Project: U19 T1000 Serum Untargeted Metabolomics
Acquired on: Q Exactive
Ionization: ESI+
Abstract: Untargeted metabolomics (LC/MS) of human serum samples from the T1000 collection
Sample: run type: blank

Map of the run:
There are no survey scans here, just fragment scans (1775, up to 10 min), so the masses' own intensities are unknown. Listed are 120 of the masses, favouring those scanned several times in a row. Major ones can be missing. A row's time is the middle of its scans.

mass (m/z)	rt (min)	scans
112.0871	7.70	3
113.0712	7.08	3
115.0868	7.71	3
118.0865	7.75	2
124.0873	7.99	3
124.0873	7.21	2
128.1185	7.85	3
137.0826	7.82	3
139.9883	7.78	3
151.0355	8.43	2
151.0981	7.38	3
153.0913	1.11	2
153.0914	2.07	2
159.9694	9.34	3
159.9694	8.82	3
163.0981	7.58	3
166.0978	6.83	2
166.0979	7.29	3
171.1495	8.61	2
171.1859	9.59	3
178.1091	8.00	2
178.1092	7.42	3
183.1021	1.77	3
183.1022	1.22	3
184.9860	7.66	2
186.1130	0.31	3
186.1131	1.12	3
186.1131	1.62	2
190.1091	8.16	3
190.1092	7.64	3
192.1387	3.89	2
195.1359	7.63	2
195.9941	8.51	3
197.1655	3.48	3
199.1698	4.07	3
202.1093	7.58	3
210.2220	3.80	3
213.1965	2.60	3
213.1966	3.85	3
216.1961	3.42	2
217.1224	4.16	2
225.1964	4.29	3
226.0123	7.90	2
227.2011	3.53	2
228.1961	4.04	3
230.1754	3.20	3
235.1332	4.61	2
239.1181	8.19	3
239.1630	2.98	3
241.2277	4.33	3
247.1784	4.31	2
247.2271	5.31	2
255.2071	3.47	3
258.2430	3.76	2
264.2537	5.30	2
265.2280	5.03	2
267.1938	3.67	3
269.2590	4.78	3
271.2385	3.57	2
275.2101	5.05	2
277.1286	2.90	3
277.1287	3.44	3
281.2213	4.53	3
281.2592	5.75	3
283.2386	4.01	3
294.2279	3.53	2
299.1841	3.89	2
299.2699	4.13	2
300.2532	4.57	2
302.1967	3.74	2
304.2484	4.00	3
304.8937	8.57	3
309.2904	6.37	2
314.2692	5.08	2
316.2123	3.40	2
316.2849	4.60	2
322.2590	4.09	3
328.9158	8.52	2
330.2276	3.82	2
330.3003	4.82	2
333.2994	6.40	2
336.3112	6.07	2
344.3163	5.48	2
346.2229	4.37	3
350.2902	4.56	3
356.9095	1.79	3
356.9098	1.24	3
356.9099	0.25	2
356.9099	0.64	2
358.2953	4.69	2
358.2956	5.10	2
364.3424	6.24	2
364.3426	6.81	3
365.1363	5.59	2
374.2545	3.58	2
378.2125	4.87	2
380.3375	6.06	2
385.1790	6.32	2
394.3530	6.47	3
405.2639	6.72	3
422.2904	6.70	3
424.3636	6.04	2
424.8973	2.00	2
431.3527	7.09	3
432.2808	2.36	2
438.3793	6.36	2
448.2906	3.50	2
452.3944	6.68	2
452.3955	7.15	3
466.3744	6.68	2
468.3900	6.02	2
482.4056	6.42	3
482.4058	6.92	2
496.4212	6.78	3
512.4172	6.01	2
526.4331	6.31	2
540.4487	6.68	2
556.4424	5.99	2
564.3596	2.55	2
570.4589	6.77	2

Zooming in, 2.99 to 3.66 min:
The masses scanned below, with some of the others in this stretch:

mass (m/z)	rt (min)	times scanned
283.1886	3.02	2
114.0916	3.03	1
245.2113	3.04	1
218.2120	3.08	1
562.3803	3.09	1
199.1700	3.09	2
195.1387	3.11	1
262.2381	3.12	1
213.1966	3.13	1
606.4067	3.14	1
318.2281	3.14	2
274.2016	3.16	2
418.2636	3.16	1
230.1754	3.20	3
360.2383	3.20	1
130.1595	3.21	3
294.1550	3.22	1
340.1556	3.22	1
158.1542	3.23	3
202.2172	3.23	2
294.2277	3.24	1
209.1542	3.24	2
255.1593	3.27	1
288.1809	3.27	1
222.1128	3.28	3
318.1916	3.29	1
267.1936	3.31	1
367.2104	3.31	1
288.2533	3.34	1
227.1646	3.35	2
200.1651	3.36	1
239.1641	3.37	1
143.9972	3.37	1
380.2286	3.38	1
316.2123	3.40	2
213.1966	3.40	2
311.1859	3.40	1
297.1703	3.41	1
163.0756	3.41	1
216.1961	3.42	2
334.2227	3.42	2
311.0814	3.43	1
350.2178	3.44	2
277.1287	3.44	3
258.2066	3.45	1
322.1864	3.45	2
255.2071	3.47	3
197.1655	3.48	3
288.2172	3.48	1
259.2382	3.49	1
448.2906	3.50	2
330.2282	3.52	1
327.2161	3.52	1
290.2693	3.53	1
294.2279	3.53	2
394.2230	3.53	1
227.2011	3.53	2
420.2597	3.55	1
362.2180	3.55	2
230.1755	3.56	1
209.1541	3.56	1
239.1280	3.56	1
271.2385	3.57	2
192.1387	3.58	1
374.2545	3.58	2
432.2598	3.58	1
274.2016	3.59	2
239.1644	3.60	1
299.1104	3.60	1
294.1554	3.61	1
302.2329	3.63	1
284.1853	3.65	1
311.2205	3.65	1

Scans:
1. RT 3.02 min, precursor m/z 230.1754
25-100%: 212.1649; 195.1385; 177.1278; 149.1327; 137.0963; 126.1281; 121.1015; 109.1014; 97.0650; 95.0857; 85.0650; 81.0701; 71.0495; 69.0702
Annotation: The ion is C12H24NO3+. (p = 1.00).
Assigned peaks:
  69.0702 C5H9+ loss of C7H15NO3
  71.0495 C4H7O+ loss of C8H17NO2
  81.0701 C6H9+ loss of C6H15NO3
  85.0650 C5H9O+ loss of C7H15NO2
  95.0857 C7H11+ loss of C5H13NO3
  97.0650 C6H9O+ loss of C6H15NO2
  109.1014 C8H13+ loss of C4H11NO3
  121.1015 C9H13+
  126.1281 C8H16N+ loss of C4H8O3
  137.0963 C9H13O+
  149.1327 C11H17+
  177.1278 C12H17O+ loss of 2 H2O + NH3
  195.1385 C12H19O2+ loss of H2O + NH3
  212.1649 C12H22NO2+ loss of H2O

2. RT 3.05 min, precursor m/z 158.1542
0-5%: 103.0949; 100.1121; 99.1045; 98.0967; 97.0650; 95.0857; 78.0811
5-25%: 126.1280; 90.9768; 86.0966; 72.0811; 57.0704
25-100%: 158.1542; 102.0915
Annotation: Ion C9H20NO+, likely [M+H]+ of C9H19NO; structure open. (p = 0.83).
Assigned peaks:
  57.0704 C4H9+ loss of C5H11NO
  72.0811 C4H10N+ loss of C5H10O
  86.0966 C5H12N+ loss of C4H8O
  95.0857 C7H11+
  98.0967 C6H12N+ loss of C3H8O
  100.1121 C6H14N+ loss of C3H6O
  102.0915 C5H12NO+ loss of C4H8
  126.1280 C8H16N+ loss of CH4O
  158.1542 C9H20NO+ precursor

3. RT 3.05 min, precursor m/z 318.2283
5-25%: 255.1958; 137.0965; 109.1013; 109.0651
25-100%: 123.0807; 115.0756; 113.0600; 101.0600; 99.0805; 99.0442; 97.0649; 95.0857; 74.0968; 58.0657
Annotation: Tentative composition C16H32NO5+. (p = 0.55).
Assigned peaks:
  95.0857 C7H11+
  97.0649 C6H9O+
  99.0442 C5H7O2+
  99.0805 C6H11O+
  101.0600 C5H9O2+
  109.0651 C7H9O+
  109.1013 C8H13+
  113.0600 C6H9O2+
  115.0756 C6H11O2+
  137.0965 C9H13O+
  255.1958 C15H27O3+ loss of CH5NO2

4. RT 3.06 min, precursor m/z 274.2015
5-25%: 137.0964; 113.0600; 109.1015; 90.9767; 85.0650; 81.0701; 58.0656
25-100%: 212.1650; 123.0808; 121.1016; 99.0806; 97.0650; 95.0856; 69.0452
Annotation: The ion is C14H28NO4+. (p = 0.97).
Assigned peaks:
  81.0701 C6H9+ loss of C8H19NO4
  85.0650 C5H9O+ loss of C9H19NO3
  95.0856 C7H11+ loss of C7H17NO4
  97.0650 C6H9O+ loss of C8H19NO3
  99.0806 C6H11O+ loss of C8H17NO3
  109.1015 C8H13+ loss of C6H15NO4
  113.0600 C6H9O2+ loss of C8H19NO2
  121.1016 C9H13+
  137.0964 C9H13O+
  212.1650 C12H22NO2+ loss of C2H6O2

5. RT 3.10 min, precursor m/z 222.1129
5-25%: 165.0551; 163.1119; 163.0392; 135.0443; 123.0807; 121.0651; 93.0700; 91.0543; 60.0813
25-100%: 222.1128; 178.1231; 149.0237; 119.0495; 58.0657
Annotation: The ion is C12H16NO3+. (p = 1.00).
Assigned peaks:
  58.0657 C3H8N+ loss of C9H8O3
  60.0813 C3H10N+ loss of C9H6O3
  91.0543 C7H7+ loss of C5H9NO3
  93.0700 C7H9+ loss of C5H7NO3
  119.0495 C8H7O+ loss of C4H9NO2
  121.0651 C8H9O+ loss of C4H7NO2
  135.0443 C8H7O2+ loss of C4H9NO
  149.0237 C8H5O3+ loss of C4H11N
  163.0392 C9H7O3+ loss of C3H9N
  163.1119 C11H15O+ loss of CHNO2
  165.0551 C9H9O3+ loss of C3H7N
  178.1231 C11H16NO+ loss of CO2
  222.1128 C12H16NO3+ precursor

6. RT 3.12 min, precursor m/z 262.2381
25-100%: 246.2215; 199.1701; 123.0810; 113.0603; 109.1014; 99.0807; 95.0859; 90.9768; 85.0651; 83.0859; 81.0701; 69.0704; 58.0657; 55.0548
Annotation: Tentative composition C14H32NO3+. (p = 0.54).
Assigned peaks:
  55.0548 C4H7+
  58.0657 C3H8N+
  69.0704 C5H9+
  81.0701 C6H9+
  83.0859 C6H11+
  85.0651 C5H9O+
  95.0859 C7H11+
  99.0807 C6H11O+
  109.1014 C8H13+
  113.0603 C6H9O2+
  199.1701 C12H23O2+

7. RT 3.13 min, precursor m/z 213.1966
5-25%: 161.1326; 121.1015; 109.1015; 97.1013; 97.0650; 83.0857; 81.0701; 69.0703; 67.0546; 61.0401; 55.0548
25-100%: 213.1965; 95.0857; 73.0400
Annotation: Ion C12H25N2O+, likely [M+H]+ of C12H24N2O; structure open. (p = 0.78).
Possible structures for C12H24N2O [M+H]+ (probability):
  0.20 C=CCCCCCCCCCNC(N)=O (in silico)
  0.80 something else
Assigned peaks:
  55.0548 C4H7+ loss of C8H18N2O
  67.0546 C5H7+ loss of C7H18N2O
  69.0703 C5H9+ loss of C7H16N2O
  73.0400 C2H5N2O+ loss of C10H20
  81.0701 C6H9+ loss of C6H16N2O
  83.0857 C6H11+ loss of C6H14N2O
  95.0857 C7H11+ loss of C5H14N2O
  97.0650 C6H9O+ loss of C6H16N2
  97.1013 C7H13+ loss of C5H12N2O
  109.1015 C8H13+ loss of C4H12N2O
  121.1015 C9H13+
  213.1965 C12H25N2O+ precursor

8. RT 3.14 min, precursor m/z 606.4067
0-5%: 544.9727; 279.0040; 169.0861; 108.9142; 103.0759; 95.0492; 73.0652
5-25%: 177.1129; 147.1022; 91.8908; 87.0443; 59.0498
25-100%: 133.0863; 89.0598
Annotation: Ion C27H60NO13+, likely [M+NH4]+ of C27H56O13; structure open. (p = 0.96). Likely class: Organooxygen compounds.
Assigned peaks:
  59.0498 C3H7O+
  73.0652 C4H9O+
  87.0443 C4H7O2+
  89.0598 C4H9O2+
  95.0492 C6H7O+
  103.0759 C5H11O2+
  133.0863 C6H13O3+
  147.1022 C7H15O3+
  169.0861 C9H13O3+
  177.1129 C8H17O4+

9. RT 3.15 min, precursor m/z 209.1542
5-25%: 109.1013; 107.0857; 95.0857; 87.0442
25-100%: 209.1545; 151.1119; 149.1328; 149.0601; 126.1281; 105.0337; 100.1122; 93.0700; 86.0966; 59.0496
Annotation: Precursor loses C2H4O2 to 149.1328. By mass alone: 151.1119 C10H15O+, 149.1328 C11H17+, 109.1013 C8H13+, 107.0857 C8H11+, 100.1122 C6H14N+, 95.0857 C7H11+, 93.0700 C7H9+, 87.0442 C4H7O2+, 86.0966 C5H12N+, 59.0496 C3H7O+. Commonly read as 86.0966 (leucine or isoleucine immonium), though other structures fit. No confident formula. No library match.

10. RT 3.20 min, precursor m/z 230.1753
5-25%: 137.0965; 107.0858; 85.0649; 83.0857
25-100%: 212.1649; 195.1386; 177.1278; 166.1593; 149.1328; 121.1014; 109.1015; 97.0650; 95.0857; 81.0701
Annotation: The ion is C12H24NO3+. (p = 1.00).
Assigned peaks:
  81.0701 C6H9+ loss of C6H15NO3
  83.0857 C6H11+ loss of C6H13NO3
  85.0649 C5H9O+ loss of C7H15NO2
  95.0857 C7H11+ loss of C5H13NO3
  97.0650 C6H9O+ loss of C6H15NO2
  107.0858 C8H11+
  109.1015 C8H13+ loss of C4H11NO3
  121.1014 C9H13+
  137.0965 C9H13O+
  149.1328 C11H17+
  166.1593 C11H20N+ loss of CH2O2 + H2O
  177.1278 C12H17O+ loss of 2 H2O + NH3
  195.1386 C12H19O2+ loss of H2O + NH3
  212.1649 C12H22NO2+ loss of H2O

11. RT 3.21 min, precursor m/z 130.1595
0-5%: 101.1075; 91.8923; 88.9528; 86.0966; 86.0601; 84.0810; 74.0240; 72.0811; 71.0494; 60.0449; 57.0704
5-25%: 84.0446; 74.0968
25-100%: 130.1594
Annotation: The ion is C8H20N+. (p = 0.97).
Assigned peaks:
  57.0704 C4H9+ loss of C4H11N
  72.0811 C4H10N+ loss of C4H10
  74.0968 C4H12N+ loss of C4H8
  86.0966 C5H12N+ loss of C3H8
  130.1594 C8H20N+ precursor

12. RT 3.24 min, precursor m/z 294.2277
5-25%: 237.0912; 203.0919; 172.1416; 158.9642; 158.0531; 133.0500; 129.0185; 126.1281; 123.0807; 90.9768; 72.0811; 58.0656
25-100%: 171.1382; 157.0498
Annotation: The ion is C14H32NO5+. Much of the strong signal is not assigned to this ion.

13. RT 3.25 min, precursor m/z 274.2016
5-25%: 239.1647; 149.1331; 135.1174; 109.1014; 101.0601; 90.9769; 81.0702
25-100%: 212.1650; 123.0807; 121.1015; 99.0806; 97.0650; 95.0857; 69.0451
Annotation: The ion is C14H28NO4+. (p = 0.97).
Assigned peaks:
  81.0702 C6H9+ loss of C8H19NO4
  95.0857 C7H11+ loss of C7H17NO4
  97.0650 C6H9O+ loss of C8H19NO3
  99.0806 C6H11O+ loss of C8H17NO3
  101.0601 C5H9O2+ loss of C9H19NO2
  109.1014 C8H13+ loss of C6H15NO4
  121.1015 C9H13+
  135.1174 C10H15+
  149.1331 C11H17+
  212.1650 C12H22NO2+ loss of C2H6O2
  239.1647 C14H23O3+ loss of H2O + NH3

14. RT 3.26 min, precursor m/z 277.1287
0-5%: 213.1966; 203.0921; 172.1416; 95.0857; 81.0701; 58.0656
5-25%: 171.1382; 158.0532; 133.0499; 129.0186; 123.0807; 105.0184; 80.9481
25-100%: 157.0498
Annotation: [M+H]+ of C12H20O7, probably Triethyl citrate, CCOC(=O)CC(O)(CC(=O)OCC)C(=O)OCC. (p = 0.73).
Possible structures for C12H20O7 [M+H]+ (probability):
  0.73 Triethyl citrate, CCOC(=O)CC(O)(CC(=O)OCC)C(=O)OCC
  0.05 CCOC(=O)C1OC(C)(OCC)OC1C(=O)OCC
  0.03 2,5-diethoxy-3-ethoxycarbonyl-5-oxopentanoic acid, CCOC(=O)CC(C(=O)OCC)C(OCC)C(=O)O
  0.03 triethyl 1-hydroxypropane-1,2,3-tricarboxylate, CCOC(=O)CC(C(=O)OCC)C(O)C(=O)OCC
  0.16 something else
Assigned peaks:
  105.0184 C3H5O4+ loss of C9H16O3
  129.0186 C5H5O4+ loss of C7H16O3
  133.0499 C5H9O4+ loss of C7H12O3
  157.0498 C7H9O4+ loss of C5H12O3
  171.1382 C10H19O2+ loss of C2H2O5

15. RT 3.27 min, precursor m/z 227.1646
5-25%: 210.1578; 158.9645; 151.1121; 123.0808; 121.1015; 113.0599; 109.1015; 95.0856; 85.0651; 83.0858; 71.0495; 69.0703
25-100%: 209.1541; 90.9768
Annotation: Ion C13H23O3+, likely [M+H]+ of C13H22O3; structure open. (p = 0.96).
Assigned peaks:
  69.0703 C5H9+ loss of C8H14O3
  71.0495 C4H7O+ loss of C9H16O2
  83.0858 C6H11+ loss of C7H12O3
  85.0651 C5H9O+ loss of C8H14O2
  95.0856 C7H11+ loss of C6H12O3
  109.1015 C8H13+ loss of C5H10O3
  113.0599 C6H9O2+ loss of C7H14O
  121.1015 C9H13+ loss of C4H10O3
  151.1121 C10H15O+ loss of C3H8O2
  209.1541 C13H21O2+ loss of H2O

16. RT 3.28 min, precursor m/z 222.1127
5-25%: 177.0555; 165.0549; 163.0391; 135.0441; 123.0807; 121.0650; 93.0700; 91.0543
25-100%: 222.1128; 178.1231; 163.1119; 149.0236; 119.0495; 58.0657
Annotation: The ion is C12H16NO3+. (p = 1.00).
Assigned peaks:
  58.0657 C3H8N+ loss of C9H8O3
  91.0543 C7H7+ loss of C5H9NO3
  93.0700 C7H9+ loss of C5H7NO3
  119.0495 C8H7O+ loss of C4H9NO2
  121.0650 C8H9O+ loss of C4H7NO2
  135.0441 C8H7O2+ loss of C4H9NO
  149.0236 C8H5O3+ loss of C4H11N
  163.0391 C9H7O3+ loss of C3H9N
  163.1119 C11H15O+ loss of CHNO2
  165.0549 C9H9O3+ loss of C3H7N
  177.0555 C10H9O3+ loss of C2H7N
  178.1231 C11H16NO+ loss of CO2
  222.1128 C12H16NO3+ precursor

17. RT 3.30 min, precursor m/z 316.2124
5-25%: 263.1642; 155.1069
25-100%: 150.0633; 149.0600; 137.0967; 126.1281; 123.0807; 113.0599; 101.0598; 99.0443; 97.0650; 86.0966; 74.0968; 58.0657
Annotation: Tentative composition C16H30NO5+. (p = 0.81).
Assigned peaks:
  58.0657 C3H8N+
  74.0968 C4H12N+
  86.0966 C5H12N+
  97.0650 C6H9O+
  99.0443 C5H7O2+
  101.0598 C5H9O2+
  113.0599 C6H9O2+
  126.1281 C8H16N+ loss of C8H14O5
  137.0967 C9H13O+ loss of C7H17NO4
  149.0600 C9H9O2+
  155.1069 C9H15O2+ loss of C7H15NO3
  263.1642 C16H23O3+ loss of 2 H2O + NH3

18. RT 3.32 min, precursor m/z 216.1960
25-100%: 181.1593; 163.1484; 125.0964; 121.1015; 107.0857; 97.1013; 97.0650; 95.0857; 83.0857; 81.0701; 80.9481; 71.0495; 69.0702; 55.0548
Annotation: The ion is C12H26NO2+. (p = 1.00).
Assigned peaks:
  55.0548 C4H7+ loss of C8H19NO2
  69.0702 C5H9+ loss of C7H17NO2
  71.0495 C4H7O+ loss of C8H19NO
  81.0701 C6H9+
  83.0857 C6H11+ loss of C6H15NO2
  95.0857 C7H11+
  97.0650 C6H9O+
  97.1013 C7H13+ loss of C5H13NO2
  107.0857 C8H11+
  121.1015 C9H13+
  163.1484 C12H19+ loss of 2 H2O + NH3
  181.1593 C12H21O+ loss of H2O + NH3

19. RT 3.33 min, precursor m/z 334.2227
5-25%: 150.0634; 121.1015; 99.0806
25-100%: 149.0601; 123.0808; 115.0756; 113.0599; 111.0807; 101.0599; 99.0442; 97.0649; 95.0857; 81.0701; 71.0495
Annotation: The ion is C16H32NO6+. (p = 0.98).
Assigned peaks:
  71.0495 C4H7O+
  81.0701 C6H9+
  95.0857 C7H11+
  97.0649 C6H9O+
  99.0442 C5H7O2+
  99.0806 C6H11O+
  101.0599 C5H9O2+
  111.0807 C7H11O+
  113.0599 C6H9O2+
  115.0756 C6H11O2+
  121.1015 C9H13+
  149.0601 C9H9O2+

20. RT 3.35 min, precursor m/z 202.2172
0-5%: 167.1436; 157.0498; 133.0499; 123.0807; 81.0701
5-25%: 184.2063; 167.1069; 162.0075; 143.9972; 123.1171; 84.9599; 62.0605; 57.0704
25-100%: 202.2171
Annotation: Tentative composition C12H28NO+.

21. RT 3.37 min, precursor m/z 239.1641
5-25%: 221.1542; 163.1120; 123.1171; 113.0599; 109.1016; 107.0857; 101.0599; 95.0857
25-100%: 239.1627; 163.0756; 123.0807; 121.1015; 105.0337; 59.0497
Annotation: Tentative composition C14H23O3+. (p = 0.59).
Possible structures for C14H22O3 [M+H]+ (probability):
  0.10 2-[(3S,4R)-4-methyl-2-oxo-3-(3-oxobutyl)cyclohexyl]propanal, CC(=O)CCC1C(=O)C(C(C)C=O)CCC1C
  0.06 2,6-dimethyl-2,6-bis(2-oxopropyl)cyclohexan-1-one, CC(=O)CC1(C)CCCC(C)(CC(C)=O)C1=O
  0.84 something else
Assigned peaks:
  59.0497 C3H7O+ loss of C11H16O2
  95.0857 C7H11+ loss of C7H12O3
  101.0599 C5H9O2+ loss of C9H14O
  105.0337 C7H5O+
  107.0857 C8H11+ loss of C6H12O3
  109.1016 C8H13+ loss of C6H10O3
  113.0599 C6H9O2+ loss of C8H14O
  121.1015 C9H13+ loss of C5H10O3
  123.1171 C9H15+ loss of C5H8O3
  163.1120 C11H15O+ loss of C3H8O2
  221.1542 C14H21O2+ loss of H2O
  239.1627 C14H23O3+ precursor

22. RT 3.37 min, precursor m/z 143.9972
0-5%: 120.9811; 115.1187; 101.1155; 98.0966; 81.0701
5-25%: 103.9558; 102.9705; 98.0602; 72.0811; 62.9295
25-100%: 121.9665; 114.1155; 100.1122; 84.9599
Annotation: No confident formula. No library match.

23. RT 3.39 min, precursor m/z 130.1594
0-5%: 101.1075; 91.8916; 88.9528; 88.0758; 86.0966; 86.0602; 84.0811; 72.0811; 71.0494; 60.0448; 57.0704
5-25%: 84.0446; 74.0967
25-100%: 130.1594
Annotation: The ion is C8H20N+. (p = 0.97). Likely class: Organonitrogen compounds.
Assigned peaks:
  57.0704 C4H9+ loss of C4H11N
  72.0811 C4H10N+ loss of C4H10
  74.0967 C4H12N+ loss of C4H8
  86.0966 C5H12N+ loss of C3H8
  130.1594 C8H20N+ precursor

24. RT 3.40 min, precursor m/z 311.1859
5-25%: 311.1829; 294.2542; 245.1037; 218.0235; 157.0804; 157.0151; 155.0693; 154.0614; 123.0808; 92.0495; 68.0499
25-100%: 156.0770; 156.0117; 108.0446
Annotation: Tentative composition C17H27O5+. This spectrum alone may not be enough to confirm it.

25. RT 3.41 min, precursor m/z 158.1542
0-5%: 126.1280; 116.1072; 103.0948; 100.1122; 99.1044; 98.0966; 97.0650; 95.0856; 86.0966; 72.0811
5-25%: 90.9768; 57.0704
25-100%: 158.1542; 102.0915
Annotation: Ion C9H20NO+, likely [M+H]+ of C9H19NO; structure open. (p = 0.95).
Assigned peaks:
  57.0704 C4H9+ loss of C5H11NO
  72.0811 C4H10N+ loss of C5H10O
  86.0966 C5H12N+ loss of C4H8O
  102.0915 C5H12NO+ loss of C4H8
  126.1280 C8H16N+ loss of CH4O
  158.1542 C9H20NO+ precursor

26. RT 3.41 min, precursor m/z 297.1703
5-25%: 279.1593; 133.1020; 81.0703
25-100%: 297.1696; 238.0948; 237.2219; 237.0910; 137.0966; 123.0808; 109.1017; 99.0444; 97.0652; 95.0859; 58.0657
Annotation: Ion C16H25O5+, likely [M+H]+ of C16H24O5; structure open. (p = 0.83).
Assigned peaks:
  81.0703 C6H9+
  95.0859 C7H11+
  97.0652 C6H9O+
  99.0444 C5H7O2+ loss of C11H18O3
  109.1017 C8H13+ loss of C8H12O5
  133.1020 C10H13+ loss of C6H12O5
  137.0966 C9H13O+ loss of C7H12O4
  279.1593 C16H23O4+ loss of H2O
  297.1696 C16H25O5+ precursor

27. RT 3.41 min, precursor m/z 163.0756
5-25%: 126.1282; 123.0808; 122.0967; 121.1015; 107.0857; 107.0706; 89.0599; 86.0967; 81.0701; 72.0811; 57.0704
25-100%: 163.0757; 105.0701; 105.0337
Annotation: The ion is C10H11O2+. (p = 1.00).
Possible structures for C10H10O2 [M+H]+ (probability):
  0.34 Allyl benzoate, C=CCOC(=O)c1ccccc1
  0.13 Benzoylacetone, CC(=O)CC(=O)c1ccccc1
  0.53 something else
Assigned peaks:
  81.0701 C6H9+ loss of C4H2O2
  105.0337 C7H5O+ loss of C3H6O
  105.0701 C8H9+ loss of C2H2O2
  107.0857 C8H11+ loss of C2O2
  163.0757 C10H11O2+ precursor

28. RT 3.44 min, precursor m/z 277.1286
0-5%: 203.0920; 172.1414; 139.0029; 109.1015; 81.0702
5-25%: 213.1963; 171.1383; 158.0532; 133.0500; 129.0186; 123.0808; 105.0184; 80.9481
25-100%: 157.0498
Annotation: [M+H]+ of C12H20O7, probably Triethyl citrate, CCOC(=O)CC(O)(CC(=O)OCC)C(=O)OCC. (p = 0.90). Likely class: Carboxylic acids and derivatives.
Possible structures for C12H20O7 [M+H]+ (probability):
  0.90 Triethyl citrate, CCOC(=O)CC(O)(CC(=O)OCC)C(=O)OCC
  0.10 something else
Assigned peaks:
  105.0184 C3H5O4+ loss of C9H16O3
  129.0186 C5H5O4+ loss of C7H16O3
  133.0500 C5H9O4+ loss of C7H12O3
  157.0498 C7H9O4+ loss of C5H12O3
  171.1383 C10H19O2+ loss of C2H2O5

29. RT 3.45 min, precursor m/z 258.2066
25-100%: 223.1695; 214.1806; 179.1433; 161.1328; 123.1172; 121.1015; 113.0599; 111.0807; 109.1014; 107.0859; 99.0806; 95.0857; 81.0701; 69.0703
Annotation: The ion is C14H28NO3+. (p = 1.00).
Assigned peaks:
  69.0703 C5H9+ loss of C9H19NO3
  81.0701 C6H9+ loss of C8H19NO3
  95.0857 C7H11+ loss of C7H17NO3
  99.0806 C6H11O+ loss of C8H17NO2
  107.0859 C8H11+
  109.1014 C8H13+ loss of C6H15NO3
  111.0807 C7H11O+ loss of C7H17NO2
  113.0599 C6H9O2+ loss of C8H19NO
  121.1015 C9H13+
  123.1172 C9H15+ loss of C5H13NO3
  161.1328 C12H17+
  179.1433 C12H19O+
  214.1806 C12H24NO2+ loss of C2H4O
  223.1695 C14H23O2+ loss of H2O + NH3

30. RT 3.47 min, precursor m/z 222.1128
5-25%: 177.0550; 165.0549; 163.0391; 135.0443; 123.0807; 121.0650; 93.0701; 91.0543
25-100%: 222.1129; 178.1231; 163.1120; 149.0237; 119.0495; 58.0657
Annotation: The ion is C12H16NO3+. This scan alone may not settle the call. (p = 0.98).
Assigned peaks:
  58.0657 C3H8N+ loss of C9H8O3
  91.0543 C7H7+ loss of C5H9NO3
  93.0701 C7H9+ loss of C5H7NO3
  119.0495 C8H7O+ loss of C4H9NO2
  121.0650 C8H9O+ loss of C4H7NO2
  135.0443 C8H7O2+ loss of C4H9NO
  149.0237 C8H5O3+ loss of C4H11N
  163.0391 C9H7O3+ loss of C3H9N
  163.1120 C11H15O+ loss of CHNO2
  165.0549 C9H9O3+ loss of C3H7N
  177.0550 C10H9O3+ loss of C2H7N
  178.1231 C11H16NO+ loss of CO2
  222.1129 C12H16NO3+ precursor

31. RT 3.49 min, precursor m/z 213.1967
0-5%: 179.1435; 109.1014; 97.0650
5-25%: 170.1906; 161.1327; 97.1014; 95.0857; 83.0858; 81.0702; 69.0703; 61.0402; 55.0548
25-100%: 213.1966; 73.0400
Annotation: Ion C12H25N2O+, likely [M+H]+ of C12H24N2O; structure open. (p = 0.83).
Assigned peaks:
  55.0548 C4H7+ loss of C8H18N2O
  69.0703 C5H9+ loss of C7H16N2O
  73.0400 C2H5N2O+ loss of C10H20
  81.0702 C6H9+ loss of C6H16N2O
  83.0858 C6H11+ loss of C6H14N2O
  95.0857 C7H11+ loss of C5H14N2O
  97.1014 C7H13+ loss of C5H12N2O
  109.1014 C8H13+ loss of C4H12N2O
  170.1906 C11H24N+ loss of HNCO
  213.1966 C12H25N2O+ precursor

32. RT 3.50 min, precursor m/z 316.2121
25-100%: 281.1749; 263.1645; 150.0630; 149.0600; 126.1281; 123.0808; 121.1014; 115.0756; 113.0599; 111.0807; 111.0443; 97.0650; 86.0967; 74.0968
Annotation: Tentative composition C16H30NO5+. (p = 0.81).
Assigned peaks:
  74.0968 C4H12N+
  86.0967 C5H12N+
  97.0650 C6H9O+
  111.0443 C6H7O2+
  111.0807 C7H11O+
  113.0599 C6H9O2+
  115.0756 C6H11O2+
  121.1014 C9H13+ loss of C7H17NO5
  126.1281 C8H16N+ loss of C8H14O5
  149.0600 C9H9O2+
  263.1645 C16H23O3+ loss of 2 H2O + NH3
  281.1749 C16H25O4+ loss of H2O + NH3

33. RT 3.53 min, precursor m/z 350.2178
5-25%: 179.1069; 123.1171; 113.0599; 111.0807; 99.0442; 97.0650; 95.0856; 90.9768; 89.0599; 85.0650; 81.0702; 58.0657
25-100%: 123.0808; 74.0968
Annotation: Tentative composition C16H32NO7+. (p = 0.59).
Assigned peaks:
  81.0702 C6H9+
  85.0650 C5H9O+
  89.0599 C4H9O2+
  95.0856 C7H11+
  97.0650 C6H9O+
  99.0442 C5H7O2+
  111.0807 C7H11O+
  113.0599 C6H9O2+
  123.1171 C9H15+
  179.1069 C11H15O2+

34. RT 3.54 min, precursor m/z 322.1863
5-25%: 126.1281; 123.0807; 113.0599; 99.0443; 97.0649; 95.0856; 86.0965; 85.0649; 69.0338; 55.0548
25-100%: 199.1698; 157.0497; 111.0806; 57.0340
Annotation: Ion C14H28NO7+, likely [M+NH4]+ of C14H24O7; structure open. (p = 0.75).
Assigned peaks:
  55.0548 C4H7+
  57.0340 C3H5O+
  69.0338 C4H5O+
  85.0649 C5H9O+
  95.0856 C7H11+
  97.0649 C6H9O+
  99.0443 C5H7O2+
  111.0806 C7H11O+
  113.0599 C6H9O2+
  157.0497 C7H9O4+
  199.1698 C12H23O2+ loss of C2H5NO5

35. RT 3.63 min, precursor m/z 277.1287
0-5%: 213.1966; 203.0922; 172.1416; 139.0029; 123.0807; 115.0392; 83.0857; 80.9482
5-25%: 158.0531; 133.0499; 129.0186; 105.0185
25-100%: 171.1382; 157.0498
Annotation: [M+H]+ of C12H20O7, probably Triethyl citrate, CCOC(=O)CC(O)(CC(=O)OCC)C(=O)OCC. (p = 0.73).
Possible structures for C12H20O7 [M+H]+ (probability):
  0.73 Triethyl citrate, CCOC(=O)CC(O)(CC(=O)OCC)C(=O)OCC
  0.05 CCOC(=O)C1OC(C)(OCC)OC1C(=O)OCC
  0.03 2,5-diethoxy-3-ethoxycarbonyl-5-oxopentanoic acid, CCOC(=O)CC(C(=O)OCC)C(OCC)C(=O)O
  0.03 triethyl 1-hydroxypropane-1,2,3-tricarboxylate, CCOC(=O)CC(C(=O)OCC)C(O)C(=O)OCC
  0.16 something else
Assigned peaks:
  105.0185 C3H5O4+ loss of C9H16O3
  129.0186 C5H5O4+ loss of C7H16O3
  133.0499 C5H9O4+ loss of C7H12O3
  157.0498 C7H9O4+ loss of C5H12O3
  171.1382 C10H19O2+ loss of C2H2O5

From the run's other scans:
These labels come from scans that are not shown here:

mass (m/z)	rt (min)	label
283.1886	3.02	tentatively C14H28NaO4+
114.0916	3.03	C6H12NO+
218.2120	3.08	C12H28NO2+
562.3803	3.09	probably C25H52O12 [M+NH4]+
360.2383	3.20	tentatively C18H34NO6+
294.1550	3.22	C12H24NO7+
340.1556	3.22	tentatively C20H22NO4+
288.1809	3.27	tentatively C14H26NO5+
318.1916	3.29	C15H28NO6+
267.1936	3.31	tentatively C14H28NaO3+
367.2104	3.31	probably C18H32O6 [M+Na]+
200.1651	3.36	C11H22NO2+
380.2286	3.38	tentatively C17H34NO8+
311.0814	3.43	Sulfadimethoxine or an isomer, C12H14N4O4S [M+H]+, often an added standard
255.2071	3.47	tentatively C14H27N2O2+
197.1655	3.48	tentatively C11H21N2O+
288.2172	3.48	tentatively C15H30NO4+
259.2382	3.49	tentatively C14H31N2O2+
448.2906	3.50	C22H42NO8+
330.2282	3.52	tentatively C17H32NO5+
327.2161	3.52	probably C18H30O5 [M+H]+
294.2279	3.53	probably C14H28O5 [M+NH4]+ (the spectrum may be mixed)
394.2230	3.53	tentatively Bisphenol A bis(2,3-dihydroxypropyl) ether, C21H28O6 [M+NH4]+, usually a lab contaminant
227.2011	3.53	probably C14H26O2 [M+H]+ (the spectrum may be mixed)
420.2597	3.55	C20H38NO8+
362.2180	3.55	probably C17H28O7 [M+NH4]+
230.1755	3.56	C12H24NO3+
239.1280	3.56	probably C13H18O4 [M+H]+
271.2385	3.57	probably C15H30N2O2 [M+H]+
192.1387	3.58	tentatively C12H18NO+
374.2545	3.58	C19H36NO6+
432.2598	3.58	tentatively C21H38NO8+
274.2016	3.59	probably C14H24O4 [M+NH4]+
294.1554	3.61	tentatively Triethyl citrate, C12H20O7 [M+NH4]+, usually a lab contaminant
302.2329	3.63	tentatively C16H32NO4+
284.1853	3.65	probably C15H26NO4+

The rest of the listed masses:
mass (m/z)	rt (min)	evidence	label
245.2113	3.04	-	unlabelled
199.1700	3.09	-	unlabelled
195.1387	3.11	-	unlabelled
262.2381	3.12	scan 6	tentatively C14H32NO3+
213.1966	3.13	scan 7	probably C12H24N2O [M+H]+
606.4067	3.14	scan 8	probably C27H56O13 [M+NH4]+
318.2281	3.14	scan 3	tentatively C16H32NO5+
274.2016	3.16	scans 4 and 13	C14H28NO4+
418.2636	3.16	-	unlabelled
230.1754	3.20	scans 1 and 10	C12H24NO3+
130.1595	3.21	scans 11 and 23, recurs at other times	C8H20N+ (perhaps background, or a peak's tail)
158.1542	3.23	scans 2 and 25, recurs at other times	probably C9H19NO [M+H]+ (perhaps background, or a peak's tail)
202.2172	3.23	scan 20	tentatively C12H28NO+
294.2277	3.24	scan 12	probably C14H32NO5+ (the spectrum may be mixed)
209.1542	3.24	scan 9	unlabelled
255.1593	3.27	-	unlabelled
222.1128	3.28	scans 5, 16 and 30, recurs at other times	C12H16NO3+ (perhaps background, or a peak's tail)
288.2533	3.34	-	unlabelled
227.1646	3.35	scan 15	probably C13H22O3 [M+H]+
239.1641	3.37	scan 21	tentatively C14H23O3+
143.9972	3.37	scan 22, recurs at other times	unlabelled (perhaps background, or a peak's tail)
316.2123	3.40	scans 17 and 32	tentatively C16H30NO5+
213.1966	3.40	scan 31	probably C12H24N2O [M+H]+
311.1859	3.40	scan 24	tentatively C17H27O5+
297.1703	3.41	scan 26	probably C16H24O5 [M+H]+
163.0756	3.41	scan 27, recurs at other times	C10H11O2+ (perhaps background, or a peak's tail)
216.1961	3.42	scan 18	C12H26NO2+
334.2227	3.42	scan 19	C16H32NO6+
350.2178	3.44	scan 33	tentatively C16H32NO7+
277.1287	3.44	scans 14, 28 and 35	likely Triethyl citrate, C12H20O7 [M+H]+, usually a lab contaminant
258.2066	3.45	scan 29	C14H28NO3+
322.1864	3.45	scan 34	probably C14H24O7 [M+NH4]+
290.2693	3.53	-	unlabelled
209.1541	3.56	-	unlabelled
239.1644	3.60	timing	probably [M+H-H2O]+ of the molecule that gives 274.2016 (C14H24O4)
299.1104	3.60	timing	probably [M+Na]+ of the molecule that gives 294.1554 (tentatively Triethyl citrate), usually a lab contaminant
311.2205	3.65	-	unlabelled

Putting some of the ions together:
- At 3.59 min, 2 masses probably come from one molecule, C14H24O4: 274.2016 [M+NH4]+ and 239.1644 [M+H-H2O]+.
- At 3.61 min, 2 masses probably come from one molecule, tentatively Triethyl citrate (C12H20O7), usually a lab contaminant: 294.1554 [M+NH4]+ and 299.1104 [M+Na]+.